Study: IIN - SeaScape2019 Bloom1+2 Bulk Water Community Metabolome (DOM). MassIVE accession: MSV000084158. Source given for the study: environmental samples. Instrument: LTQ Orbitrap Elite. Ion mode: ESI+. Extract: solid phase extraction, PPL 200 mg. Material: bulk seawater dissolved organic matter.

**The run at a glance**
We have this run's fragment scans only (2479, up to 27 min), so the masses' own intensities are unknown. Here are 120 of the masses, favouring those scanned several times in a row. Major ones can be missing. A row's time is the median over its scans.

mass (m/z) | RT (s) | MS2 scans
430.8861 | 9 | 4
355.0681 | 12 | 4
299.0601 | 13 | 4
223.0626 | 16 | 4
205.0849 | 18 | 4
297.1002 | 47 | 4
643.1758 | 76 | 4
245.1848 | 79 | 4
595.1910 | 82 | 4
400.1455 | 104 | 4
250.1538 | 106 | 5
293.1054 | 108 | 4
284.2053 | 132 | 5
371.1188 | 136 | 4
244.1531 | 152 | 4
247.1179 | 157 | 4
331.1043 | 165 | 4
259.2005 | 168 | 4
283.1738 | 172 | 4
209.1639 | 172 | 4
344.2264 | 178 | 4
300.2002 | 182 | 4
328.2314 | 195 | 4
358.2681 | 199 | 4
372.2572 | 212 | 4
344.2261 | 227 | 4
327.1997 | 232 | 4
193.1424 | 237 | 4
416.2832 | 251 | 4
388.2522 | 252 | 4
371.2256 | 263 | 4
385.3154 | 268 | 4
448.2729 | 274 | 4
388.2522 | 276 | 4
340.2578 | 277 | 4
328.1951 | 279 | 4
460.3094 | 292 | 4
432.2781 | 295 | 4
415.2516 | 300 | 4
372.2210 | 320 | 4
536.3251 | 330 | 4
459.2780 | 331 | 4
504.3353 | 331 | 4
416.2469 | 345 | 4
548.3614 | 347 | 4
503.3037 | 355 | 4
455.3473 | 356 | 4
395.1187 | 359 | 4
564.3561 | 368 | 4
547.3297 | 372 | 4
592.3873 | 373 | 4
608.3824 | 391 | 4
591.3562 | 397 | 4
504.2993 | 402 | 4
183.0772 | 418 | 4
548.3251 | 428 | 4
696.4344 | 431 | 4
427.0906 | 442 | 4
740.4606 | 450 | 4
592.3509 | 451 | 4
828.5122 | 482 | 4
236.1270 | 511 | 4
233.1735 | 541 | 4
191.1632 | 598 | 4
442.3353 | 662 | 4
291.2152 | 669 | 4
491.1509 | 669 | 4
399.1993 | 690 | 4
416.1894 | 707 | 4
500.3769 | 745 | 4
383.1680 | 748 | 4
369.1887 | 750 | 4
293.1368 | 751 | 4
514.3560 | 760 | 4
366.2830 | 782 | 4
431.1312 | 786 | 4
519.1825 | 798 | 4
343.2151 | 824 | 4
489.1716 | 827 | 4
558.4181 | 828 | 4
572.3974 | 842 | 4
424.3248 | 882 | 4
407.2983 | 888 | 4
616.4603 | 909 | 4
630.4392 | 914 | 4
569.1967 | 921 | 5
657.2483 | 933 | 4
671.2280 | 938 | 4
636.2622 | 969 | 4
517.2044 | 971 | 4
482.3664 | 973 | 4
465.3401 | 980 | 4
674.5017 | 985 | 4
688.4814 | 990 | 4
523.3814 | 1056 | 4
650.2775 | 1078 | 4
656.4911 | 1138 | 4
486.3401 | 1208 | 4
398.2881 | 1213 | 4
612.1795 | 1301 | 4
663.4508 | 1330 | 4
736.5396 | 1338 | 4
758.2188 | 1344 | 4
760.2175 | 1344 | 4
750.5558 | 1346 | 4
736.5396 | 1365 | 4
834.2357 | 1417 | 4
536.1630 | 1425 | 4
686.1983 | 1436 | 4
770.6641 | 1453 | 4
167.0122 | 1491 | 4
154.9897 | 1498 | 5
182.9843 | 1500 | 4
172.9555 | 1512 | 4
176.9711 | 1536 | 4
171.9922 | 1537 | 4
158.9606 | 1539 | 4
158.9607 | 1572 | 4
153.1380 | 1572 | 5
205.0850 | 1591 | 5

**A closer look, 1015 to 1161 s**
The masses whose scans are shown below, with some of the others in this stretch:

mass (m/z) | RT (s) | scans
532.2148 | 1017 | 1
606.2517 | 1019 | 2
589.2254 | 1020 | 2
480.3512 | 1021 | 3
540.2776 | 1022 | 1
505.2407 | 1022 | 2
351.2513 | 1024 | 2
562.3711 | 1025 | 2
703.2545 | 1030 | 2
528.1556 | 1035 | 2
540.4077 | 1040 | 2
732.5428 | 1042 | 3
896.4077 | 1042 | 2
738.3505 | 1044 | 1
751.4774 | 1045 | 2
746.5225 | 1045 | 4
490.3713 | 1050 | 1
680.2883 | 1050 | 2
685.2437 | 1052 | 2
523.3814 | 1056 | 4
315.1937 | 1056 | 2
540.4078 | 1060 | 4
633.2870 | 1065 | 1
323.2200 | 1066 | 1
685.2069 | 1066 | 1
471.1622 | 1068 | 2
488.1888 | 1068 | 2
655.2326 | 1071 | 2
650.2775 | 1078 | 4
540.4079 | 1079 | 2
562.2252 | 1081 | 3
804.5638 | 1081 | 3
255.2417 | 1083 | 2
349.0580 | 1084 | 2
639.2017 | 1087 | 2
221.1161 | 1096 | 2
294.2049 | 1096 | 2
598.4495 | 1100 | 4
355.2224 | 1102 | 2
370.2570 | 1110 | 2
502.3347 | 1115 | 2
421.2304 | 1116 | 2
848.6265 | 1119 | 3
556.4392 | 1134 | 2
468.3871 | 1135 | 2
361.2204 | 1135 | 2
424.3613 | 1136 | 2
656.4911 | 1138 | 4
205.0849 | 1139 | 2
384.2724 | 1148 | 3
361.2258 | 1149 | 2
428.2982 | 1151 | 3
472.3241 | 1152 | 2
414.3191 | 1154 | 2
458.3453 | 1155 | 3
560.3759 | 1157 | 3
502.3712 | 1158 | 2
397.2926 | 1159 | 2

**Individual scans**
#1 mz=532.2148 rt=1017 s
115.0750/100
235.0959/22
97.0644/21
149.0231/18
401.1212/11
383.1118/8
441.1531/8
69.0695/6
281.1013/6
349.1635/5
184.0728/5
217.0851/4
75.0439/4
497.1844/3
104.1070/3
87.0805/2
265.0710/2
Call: Tentative composition C27H34NO10+. Another ion of the same compound would help confirm this. Estimated probability 0.75.
Fragment ions: 69.0695 C5H9+; 97.0644 C6H9O+; 115.0750 C6H11O2+; 149.0231 C8H5O3+; 235.0959 C13H15O4+; 281.1013 C14H17O6+; 349.1635 C19H25O6+; 383.1118 C21H19O7+; 401.1212 C21H21O8+; 441.1531 C24H25O8+

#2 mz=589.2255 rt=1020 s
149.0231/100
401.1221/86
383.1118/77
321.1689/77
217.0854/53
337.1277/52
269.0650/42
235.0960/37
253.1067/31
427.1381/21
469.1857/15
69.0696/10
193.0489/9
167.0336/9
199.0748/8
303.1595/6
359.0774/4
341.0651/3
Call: Ion C30H37O12+, likely [M+H]+ of C30H36O12; structure open. Estimated probability 0.80.
Fragment ions: 69.0696 C5H9+; 149.0231 C8H5O3+; 167.0336 C8H7O4+; 193.0489 C10H9O4+; 199.0748 C13H11O2+; 217.0854 C13H13O3+; 235.0960 C13H15O4+; 253.1067 C13H17O5+; 269.0650 C12H13O7+; 321.1689 C18H25O5+; 337.1277 C17H21O7+; 383.1118 C21H19O7+; 401.1221 C21H21O8+; 427.1381 C23H23O8+; 469.1857 C26H29O8+

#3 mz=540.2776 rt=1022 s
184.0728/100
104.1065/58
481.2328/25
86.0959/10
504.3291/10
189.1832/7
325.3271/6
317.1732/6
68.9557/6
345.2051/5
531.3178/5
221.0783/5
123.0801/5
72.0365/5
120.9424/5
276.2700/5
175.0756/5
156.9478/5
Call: Low-mass fragments fit 123.0801 C8H11O+, 104.1065 C5H14NO+, 86.0959 C5H12N+. Commonly read as 104.1065 (choline), though other structures fit.

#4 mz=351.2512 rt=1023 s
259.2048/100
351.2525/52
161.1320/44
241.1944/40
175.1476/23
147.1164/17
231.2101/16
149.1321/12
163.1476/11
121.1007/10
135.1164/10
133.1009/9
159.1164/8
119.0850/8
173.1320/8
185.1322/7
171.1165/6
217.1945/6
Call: Probably MG 18:4, C21H34O4, as [M+H]+. Estimated probability 0.73.
Fragment ions: 119.0850 C9H11+; 121.1007 C9H13+; 133.1009 C10H13+; 135.1164 C10H15+; 147.1164 C11H15+; 149.1321 C11H17+; 159.1164 C12H15+; 161.1320 C12H17+; 163.1476 C12H19+; 171.1165 C13H15+; 173.1320 C13H17+; 175.1476 C13H19+; 185.1322 C14H17+; 217.1945 C16H25+; 231.2101 C17H27+; 241.1944 C18H25+; 259.2048 C18H27O+; 351.2525 C21H35O4+ (precursor)

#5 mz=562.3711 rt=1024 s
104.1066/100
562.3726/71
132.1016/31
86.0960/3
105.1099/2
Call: Tentatively LDGCC 22:6, CCC=CCC=CCC=CCC=CCC=CCC=CCCC(=O)OCC(O)COC(OCC[N+](C)(C)C)C(=O)[O-] or a related isomer (C32H51NO7, [M+H]+). Estimated probability 0.67.
Fragment ions: 104.1066 C5H14NO+; 132.1016 C6H14NO2+; 562.3726 C32H52NO7+ (precursor)

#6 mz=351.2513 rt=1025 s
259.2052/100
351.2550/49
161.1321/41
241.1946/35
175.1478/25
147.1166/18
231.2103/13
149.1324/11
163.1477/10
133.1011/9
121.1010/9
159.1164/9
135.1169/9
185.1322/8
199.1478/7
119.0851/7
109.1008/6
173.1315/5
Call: Probably MG 18:4, C21H34O4, as [M+H]+. Estimated probability 0.73.
Fragment ions: 109.1008 C8H13+; 119.0851 C9H11+; 121.1010 C9H13+; 133.1011 C10H13+; 135.1169 C10H15+; 147.1166 C11H15+; 149.1324 C11H17+; 159.1164 C12H15+; 161.1321 C12H17+; 163.1477 C12H19+; 173.1315 C13H17+; 175.1478 C13H19+; 185.1322 C14H17+; 231.2103 C17H27+; 241.1946 C18H25+; 259.2052 C18H27O+; 351.2550 C21H35O4+ (precursor)

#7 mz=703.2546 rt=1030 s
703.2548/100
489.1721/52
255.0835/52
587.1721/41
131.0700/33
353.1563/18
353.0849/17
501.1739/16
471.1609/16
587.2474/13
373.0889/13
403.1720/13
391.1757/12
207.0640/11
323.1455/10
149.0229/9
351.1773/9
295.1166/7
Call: Ion C33H44NaO15+, likely [M+Na]+ of C33H44O15; structure open. Estimated probability 0.82.
Fragment ions: 131.0700 C6H11O3+; 149.0229 C8H5O3+; 207.0640 C11H11O4+; 255.0835 C10H16NaO6+; 295.1166 C15H19O6+; 323.1455 C15H24NaO6+; 351.1773 C17H28NaO6+; 353.0849 C16H17O9+; 353.1563 C16H26NaO7+; 373.0889 C17H18NaO8+; 403.1720 C20H28NaO7+; 471.1609 C23H28NaO9+; 489.1721 C23H30NaO10+; 501.1739 C26H29O10+; 587.1721 C27H32NaO13+; 587.2474 C31H39O11+; 703.2548 C33H44NaO15+ (precursor)

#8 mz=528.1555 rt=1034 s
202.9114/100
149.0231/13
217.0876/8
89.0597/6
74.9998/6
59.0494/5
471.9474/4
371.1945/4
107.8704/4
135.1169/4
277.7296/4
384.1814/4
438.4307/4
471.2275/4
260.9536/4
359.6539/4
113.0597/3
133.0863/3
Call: Low-mass fragments fit 89.0597 C4H9O2+, 59.0494 C3H7O+.

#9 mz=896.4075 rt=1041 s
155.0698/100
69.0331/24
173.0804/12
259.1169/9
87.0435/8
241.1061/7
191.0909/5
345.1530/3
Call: [M+NH4]+ of C40H62O21, probably CC(O)CC(=O)OC(C)CC(=O)OC(C)CC(=O)OC(C)CC(=O)OC(C)CC(=O)OC(C)CC(=O)OC(C)CC(=O)OC(C)CC(=O)OC(C)CC(=O)OC(C)CC(=O)O. Estimated probability 0.74.
Ranked candidates for C40H62O21 [M+NH4]+: CC(O)CC(=O)OC(C)CC(=O)OC(C)CC(=O)OC(C)CC(=O)OC(C)CC(=O)OC(C)CC(=O)OC(C)CC(=O)OC(C)CC(=O)OC(C)CC(=O)OC(C)CC(=O)O (0.74); not listed (0.26)
Fragment ions: 69.0331 C4H5O+; 87.0435 C4H7O2+; 155.0698 C8H11O3+; 173.0804 C8H13O4+; 191.0909 C8H15O5+; 241.1061 C12H17O5+; 259.1169 C12H19O6+

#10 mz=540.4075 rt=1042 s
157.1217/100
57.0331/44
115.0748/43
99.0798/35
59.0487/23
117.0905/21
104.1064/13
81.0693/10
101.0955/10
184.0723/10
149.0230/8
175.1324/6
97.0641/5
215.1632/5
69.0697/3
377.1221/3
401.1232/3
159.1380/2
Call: Ion C27H58NO9+, likely [M+NH4]+ of C27H54O9; structure open. Estimated probability 0.88.
Ranked candidates for C27H54O9 [M+NH4]+: C=CCOCC(C)OCC(C)OCC(C)OCC(C)OCC(C)OCC(C)OCC(C)OCC(C)O (in silico) (0.19); C=CCOC(C)COC(C)COC(C)COC(C)COC(C)COC(C)COC(C)COC(C)CO (in silico) (0.03); not listed (0.78)
Fragment ions: 57.0331 C3H5O+; 59.0487 C3H7O+; 81.0693 C6H9+; 97.0641 C6H9O+; 99.0798 C6H11O+; 101.0955 C6H13O+; 115.0748 C6H11O2+; 117.0905 C6H13O2+; 149.0230 C8H5O3+; 157.1217 C9H17O2+; 175.1324 C9H19O3+; 215.1632 C12H23O3+

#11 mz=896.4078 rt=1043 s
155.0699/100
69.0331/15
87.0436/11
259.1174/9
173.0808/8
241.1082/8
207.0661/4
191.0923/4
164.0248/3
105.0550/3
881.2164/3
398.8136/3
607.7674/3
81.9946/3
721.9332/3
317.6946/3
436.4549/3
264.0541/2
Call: [M+NH4]+ of C40H62O21, probably CC(O)CC(=O)OC(C)CC(=O)OC(C)CC(=O)OC(C)CC(=O)OC(C)CC(=O)OC(C)CC(=O)OC(C)CC(=O)OC(C)CC(=O)OC(C)CC(=O)OC(C)CC(=O)O. Estimated probability 0.71. Likely class: Carboxylic acids and derivatives.
Ranked candidates for C40H62O21 [M+NH4]+: CC(O)CC(=O)OC(C)CC(=O)OC(C)CC(=O)OC(C)CC(=O)OC(C)CC(=O)OC(C)CC(=O)OC(C)CC(=O)OC(C)CC(=O)OC(C)CC(=O)OC(C)CC(=O)O (0.71); not listed (0.29)
Fragment ions: 69.0331 C4H5O+; 87.0436 C4H7O2+; 155.0699 C8H11O3+; 173.0808 C8H13O4+; 259.1174 C12H19O6+

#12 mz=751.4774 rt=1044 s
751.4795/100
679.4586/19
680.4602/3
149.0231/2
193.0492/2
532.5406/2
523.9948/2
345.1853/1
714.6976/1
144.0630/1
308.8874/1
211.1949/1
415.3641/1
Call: Tentative composition C44H68N2O6P+. This scan alone may not settle the call. Estimated probability 0.72.
Fragment ions: 149.0231 C8H5O3+; 679.4586 C41H64N2O4P+; 751.4795 C44H68N2O6P+ (precursor)

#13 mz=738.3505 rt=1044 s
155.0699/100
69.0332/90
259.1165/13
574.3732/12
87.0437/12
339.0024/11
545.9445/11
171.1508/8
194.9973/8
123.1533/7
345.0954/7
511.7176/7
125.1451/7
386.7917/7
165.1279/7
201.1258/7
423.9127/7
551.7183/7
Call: Tentative composition C33H56NO17+. Estimated probability 0.56.
Fragment ions: 69.0332 C4H5O+; 87.0437 C4H7O2+; 155.0699 C8H11O3+; 165.1279 C11H17O+; 201.1258 C14H17O+; 259.1165 C12H19O6+; 345.0954 C18H17O7+

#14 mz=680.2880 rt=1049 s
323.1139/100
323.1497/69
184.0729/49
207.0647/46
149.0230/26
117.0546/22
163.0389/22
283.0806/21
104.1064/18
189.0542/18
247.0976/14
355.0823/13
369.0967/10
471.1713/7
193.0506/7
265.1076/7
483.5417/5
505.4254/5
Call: Low-mass fragments fit 117.0546 C5H9O3+, 104.1064 C5H14NO+. Commonly read as 104.1064 (choline), though other structures fit.

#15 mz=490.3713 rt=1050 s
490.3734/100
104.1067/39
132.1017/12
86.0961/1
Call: Likely LDGCC 16:0, CCCCCCCCCCCCCCCC(=O)OCC(O)COC(OCC[N+](C)(C)C)C(=O)[O-] or a close isomer (C26H51NO7, [M+H]+). Estimated probability 0.84.
Fragment ions: 104.1067 C5H14NO+; 132.1017 C6H14NO2+; 490.3734 C26H52NO7+ (precursor)

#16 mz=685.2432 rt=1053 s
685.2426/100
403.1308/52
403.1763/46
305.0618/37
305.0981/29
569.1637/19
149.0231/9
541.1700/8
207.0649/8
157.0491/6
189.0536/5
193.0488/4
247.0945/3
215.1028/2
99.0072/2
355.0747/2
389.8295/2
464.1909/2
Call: Ion C33H42NaO14+, likely [M+Na]+ of C33H42O14; structure open.

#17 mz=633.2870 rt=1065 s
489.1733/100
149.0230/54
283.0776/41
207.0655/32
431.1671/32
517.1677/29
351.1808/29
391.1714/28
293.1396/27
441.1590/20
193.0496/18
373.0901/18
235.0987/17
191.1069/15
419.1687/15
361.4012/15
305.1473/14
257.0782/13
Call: Ion C33H45O12+, likely [M+H]+ of C33H44O12; structure open. This scan alone may not settle the call. Estimated probability 0.84.
Fragment ions: 149.0230 C8H5O3+; 191.1069 C12H15O2+; 193.0496 C10H9O4+; 207.0655 C11H11O4+; 373.0901 C19H17O8+; 419.1687 C22H27O8+; 489.1733 C25H29O10+; 517.1677 C26H29O11+

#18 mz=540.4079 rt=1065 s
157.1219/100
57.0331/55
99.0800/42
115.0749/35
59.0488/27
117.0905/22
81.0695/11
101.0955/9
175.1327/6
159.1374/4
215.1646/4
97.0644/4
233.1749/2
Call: Ion C27H58NO9+, likely [M+NH4]+ of C27H54O9; structure open. Estimated probability 0.89.
Ranked candidates for C27H54O9 [M+NH4]+: C=CCOCC(C)OCC(C)OCC(C)OCC(C)OCC(C)OCC(C)OCC(C)OCC(C)O (in silico) (0.19); C=CCOC(C)COC(C)COC(C)COC(C)COC(C)COC(C)COC(C)COC(C)CO (in silico) (0.03); not listed (0.78)
Fragment ions: 57.0331 C3H5O+; 59.0488 C3H7O+; 81.0695 C6H9+; 99.0800 C6H11O+; 101.0955 C6H13O+; 115.0749 C6H11O2+; 117.0905 C6H13O2+; 157.1219 C9H17O2+; 159.1374 C9H19O2+; 175.1327 C9H19O3+

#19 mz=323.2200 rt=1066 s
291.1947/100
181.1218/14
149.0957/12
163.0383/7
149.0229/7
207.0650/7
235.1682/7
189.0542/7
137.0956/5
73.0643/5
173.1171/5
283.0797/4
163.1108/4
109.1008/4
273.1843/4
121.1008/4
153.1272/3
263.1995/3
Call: A weak lead: FA 18:4;O2 methyl ester, C19H30O4, [M+H]+. Estimated probability 0.53.
Fragment ions: 73.0643 C4H9O+; 137.0956 C9H13O+; 149.0229 C8H5O3+; 149.0957 C10H13O+; 163.0383 C9H7O3+; 173.1171 C9H17O3+; 181.1218 C11H17O2+; 235.1682 C15H23O2+; 291.1947 C18H27O3+

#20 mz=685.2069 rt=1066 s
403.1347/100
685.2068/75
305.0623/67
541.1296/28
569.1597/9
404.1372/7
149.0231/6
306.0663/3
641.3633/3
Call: Tentative composition C32H38NaO15+. Estimated probability 0.53.
Fragment ions: 149.0231 C8H5O3+; 305.0623 C13H14NaO7+; 403.1347 C19H24NaO8+; 541.1296 C25H26NaO12+; 569.1597 C27H30NaO12+; 685.2068 C32H38NaO15+ (precursor)

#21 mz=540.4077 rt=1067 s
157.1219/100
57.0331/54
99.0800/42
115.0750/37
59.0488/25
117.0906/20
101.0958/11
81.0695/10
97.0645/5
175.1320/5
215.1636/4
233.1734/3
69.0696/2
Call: Ion C27H58NO9+, likely [M+NH4]+ of C27H54O9; structure open. Estimated probability 0.89.
Ranked candidates for C27H54O9 [M+NH4]+: C=CCOCC(C)OCC(C)OCC(C)OCC(C)OCC(C)OCC(C)OCC(C)OCC(C)O (in silico) (0.19); C=CCOC(C)COC(C)COC(C)COC(C)COC(C)COC(C)COC(C)COC(C)CO (in silico) (0.03); not listed (0.78)
Fragment ions: 57.0331 C3H5O+; 59.0488 C3H7O+; 81.0695 C6H9+; 97.0645 C6H9O+; 99.0800 C6H11O+; 101.0958 C6H13O+; 115.0750 C6H11O2+; 117.0906 C6H13O2+; 157.1219 C9H17O2+; 175.1320 C9H19O3+

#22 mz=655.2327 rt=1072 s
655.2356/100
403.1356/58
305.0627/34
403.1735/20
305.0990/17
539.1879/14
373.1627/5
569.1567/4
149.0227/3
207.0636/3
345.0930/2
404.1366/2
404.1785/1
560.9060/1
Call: Ion C32H40NaO13+, likely [M+Na]+ of C32H40O13; structure open. This scan alone may not settle the call. Estimated probability 0.79.
Fragment ions: 149.0227 C8H5O3+; 207.0636 C11H11O4+; 305.0627 C13H14NaO7+; 305.0990 C14H18NaO6+; 373.1627 C21H25O6+; 403.1356 C19H24NaO8+; 403.1735 C22H27O7+; 655.2356 C32H40NaO13+ (precursor)

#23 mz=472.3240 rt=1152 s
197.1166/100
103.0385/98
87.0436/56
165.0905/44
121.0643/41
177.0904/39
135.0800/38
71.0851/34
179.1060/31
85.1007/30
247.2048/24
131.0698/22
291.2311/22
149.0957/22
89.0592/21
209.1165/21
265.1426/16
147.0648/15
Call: Tentatively CCCCCCCCCc1ccc(OCCOCCOCCOCCOCC(=O)O)cc1 or a related isomer (C25H42O7, [M+NH4]+). Estimated probability 0.52.
Ranked candidates for C25H42O7 [M+NH4]+: CCCCCCCCCc1ccc(OCCOCCOCCOCCOCC(=O)O)cc1 (0.21); CCC(C)CCC(CC)c1ccc(OCCOCCOCCOCCOCC(=O)O)cc1 (0.09); CCCCCCC(C)(C)c1ccc(OCCOCCOCCOCCOCC(=O)O)cc1 (in silico) (0.05); not listed (0.65)
Fragment ions: 71.0851 C5H11+; 85.1007 C6H13+; 87.0436 C4H7O2+; 103.0385 C4H7O3+; 121.0643 C8H9O+; 131.0698 C6H11O3+; 135.0800 C9H11O+; 147.0648 C6H11O4+; 149.0957 C10H13O+; 165.0905 C10H13O2+; 177.0904 C11H13O2+; 179.1060 C11H15O2+; 197.1166 C11H17O3+; 209.1165 C12H17O3+; 247.2048 C17H27O+; 291.2311 C19H31O2+

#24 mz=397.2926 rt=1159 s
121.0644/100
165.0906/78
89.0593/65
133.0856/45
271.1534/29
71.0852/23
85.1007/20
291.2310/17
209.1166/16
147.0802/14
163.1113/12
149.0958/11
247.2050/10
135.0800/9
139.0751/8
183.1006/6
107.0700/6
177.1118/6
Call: Ion C23H41O5+, likely [M+H]+ of C23H40O5; structure open. Estimated probability 0.98.
Ranked candidates for C23H40O5 [M+H]+: CCCCCCC(C)(C)c1ccc(OCCOCCOCCOCCO)cc1 (0.17); nonoxynol 4, CCCCCCCCCc1ccc(OCCOCCOCCOCCO)cc1 (0.15); not listed (0.68)
Fragment ions: 71.0852 C5H11+; 85.1007 C6H13+; 107.0700 C4H11O3+; 121.0644 C8H9O+; 135.0800 C9H11O+; 139.0751 C8H11O2+; 147.0802 C10H11O+; 149.0958 C10H13O+; 163.1113 C11H15O+; 165.0906 C10H13O2+; 183.1006 C10H15O3+; 209.1166 C12H17O3+; 247.2050 C17H27O+; 271.1534 C14H23O5+; 291.2310 C19H31O2+

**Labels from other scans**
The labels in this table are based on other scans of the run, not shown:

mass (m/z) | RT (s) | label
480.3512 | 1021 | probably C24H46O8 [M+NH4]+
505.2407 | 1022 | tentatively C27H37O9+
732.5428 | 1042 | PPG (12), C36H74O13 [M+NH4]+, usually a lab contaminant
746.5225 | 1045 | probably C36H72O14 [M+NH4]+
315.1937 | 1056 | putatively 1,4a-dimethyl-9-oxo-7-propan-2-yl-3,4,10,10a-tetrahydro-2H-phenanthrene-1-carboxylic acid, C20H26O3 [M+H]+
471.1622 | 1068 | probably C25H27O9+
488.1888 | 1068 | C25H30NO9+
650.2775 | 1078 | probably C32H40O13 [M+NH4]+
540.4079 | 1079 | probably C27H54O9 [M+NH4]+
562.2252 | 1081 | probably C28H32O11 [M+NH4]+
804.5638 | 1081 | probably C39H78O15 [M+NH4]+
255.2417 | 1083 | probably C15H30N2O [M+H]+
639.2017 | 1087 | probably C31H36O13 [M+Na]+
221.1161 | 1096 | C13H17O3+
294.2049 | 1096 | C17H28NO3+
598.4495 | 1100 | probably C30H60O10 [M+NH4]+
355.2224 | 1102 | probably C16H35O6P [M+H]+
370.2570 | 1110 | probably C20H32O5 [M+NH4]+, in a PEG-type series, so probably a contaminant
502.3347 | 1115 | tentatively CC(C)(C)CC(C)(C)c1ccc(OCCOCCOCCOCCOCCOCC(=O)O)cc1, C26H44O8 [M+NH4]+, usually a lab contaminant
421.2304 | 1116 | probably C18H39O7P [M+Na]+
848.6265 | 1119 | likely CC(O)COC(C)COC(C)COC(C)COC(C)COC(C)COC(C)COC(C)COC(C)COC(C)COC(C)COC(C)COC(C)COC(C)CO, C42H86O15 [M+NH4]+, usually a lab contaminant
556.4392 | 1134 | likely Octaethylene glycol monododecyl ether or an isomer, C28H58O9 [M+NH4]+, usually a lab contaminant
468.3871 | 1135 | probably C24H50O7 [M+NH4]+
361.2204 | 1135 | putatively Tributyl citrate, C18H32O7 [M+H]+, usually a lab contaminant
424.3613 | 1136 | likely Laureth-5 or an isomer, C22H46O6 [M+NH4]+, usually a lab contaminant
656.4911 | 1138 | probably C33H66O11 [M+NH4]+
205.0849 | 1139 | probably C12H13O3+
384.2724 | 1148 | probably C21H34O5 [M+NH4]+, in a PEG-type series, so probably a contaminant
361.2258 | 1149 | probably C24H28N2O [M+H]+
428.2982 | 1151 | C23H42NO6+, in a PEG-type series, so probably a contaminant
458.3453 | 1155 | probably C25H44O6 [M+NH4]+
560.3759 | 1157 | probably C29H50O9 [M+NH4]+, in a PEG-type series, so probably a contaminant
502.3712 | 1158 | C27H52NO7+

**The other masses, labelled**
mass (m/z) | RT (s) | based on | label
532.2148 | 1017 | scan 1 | tentatively C27H34NO10+
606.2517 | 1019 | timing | probably [M+NH4]+ of the molecule that gives 589.2254 (C30H36O12)
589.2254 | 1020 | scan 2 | probably C30H36O12 [M+H]+
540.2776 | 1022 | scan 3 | no label
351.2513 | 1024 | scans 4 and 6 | likely MG 18:4, C21H34O4 [M+H]+
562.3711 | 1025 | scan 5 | tentatively LDGCC 22:6 or an isomer, C32H51NO7 [M+H]+
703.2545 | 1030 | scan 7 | probably C33H44O15 [M+Na]+
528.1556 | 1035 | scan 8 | no label
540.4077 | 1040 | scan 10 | probably C27H54O9 [M+NH4]+
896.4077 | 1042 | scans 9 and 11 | likely CC(O)CC(=O)OC(C)CC(=O)OC(C)CC(=O)OC(C)CC(=O)OC(C)CC(=O)OC(C)CC(=O)OC(C)CC(=O)OC(C)CC(=O)OC(C)CC(=O)OC(C)CC(=O)O, C40H62O21 [M+NH4]+
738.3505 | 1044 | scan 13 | tentatively C33H56NO17+
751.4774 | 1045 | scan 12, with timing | tentatively C44H68N2O6P+, though it may just be [M+Na]+ of the molecule that gives 746.5225 (C36H72O14)
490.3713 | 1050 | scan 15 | likely LDGCC 16:0 or an isomer, C26H51NO7 [M+H]+
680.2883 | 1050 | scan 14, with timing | probably [M+NH4]+ of the molecule that gives 685.2437 (C33H42O14)
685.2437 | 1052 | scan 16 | probably C33H42O14 [M+Na]+
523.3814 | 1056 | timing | probably [M+H]+ of the molecule that gives 540.4078 (C27H54O9)
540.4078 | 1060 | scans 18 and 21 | probably C27H54O9 [M+NH4]+
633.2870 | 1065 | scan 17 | probably C33H44O12 [M+H]+
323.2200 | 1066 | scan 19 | tentatively FA 18:4;O2 methyl ester, C19H30O4 [M+H]+
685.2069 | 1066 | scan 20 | tentatively C32H38NaO15+
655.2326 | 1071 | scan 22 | probably C32H40O13 [M+Na]+
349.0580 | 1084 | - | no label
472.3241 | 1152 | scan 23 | tentatively CCCCCCCCCc1ccc(OCCOCCOCCOCCOCC(=O)O)cc1 or an isomer, C25H42O7 [M+NH4]+, usually a lab contaminant
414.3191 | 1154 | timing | probably [M+NH4]+ of the molecule that gives 397.2926 (C23H40O5)
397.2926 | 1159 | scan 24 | probably C23H40O5 [M+H]+

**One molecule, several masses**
- At 1020 s, 2 masses probably come from one molecule, C30H36O12: 589.2254 [M+H]+ and 606.2517 [M+NH4]+.
- At 1052 s, 2 masses probably come from one molecule, C33H42O14: 685.2437 [M+Na]+ and 680.2883 [M+NH4]+.
- At 1060 s, 2 masses probably come from one molecule, C27H54O9: 540.4078 [M+NH4]+ and 523.3814 [M+H]+.
- At 1159 s, 2 masses probably come from one molecule, C23H40O5: 397.2926 [M+H]+ and 414.3191 [M+NH4]+.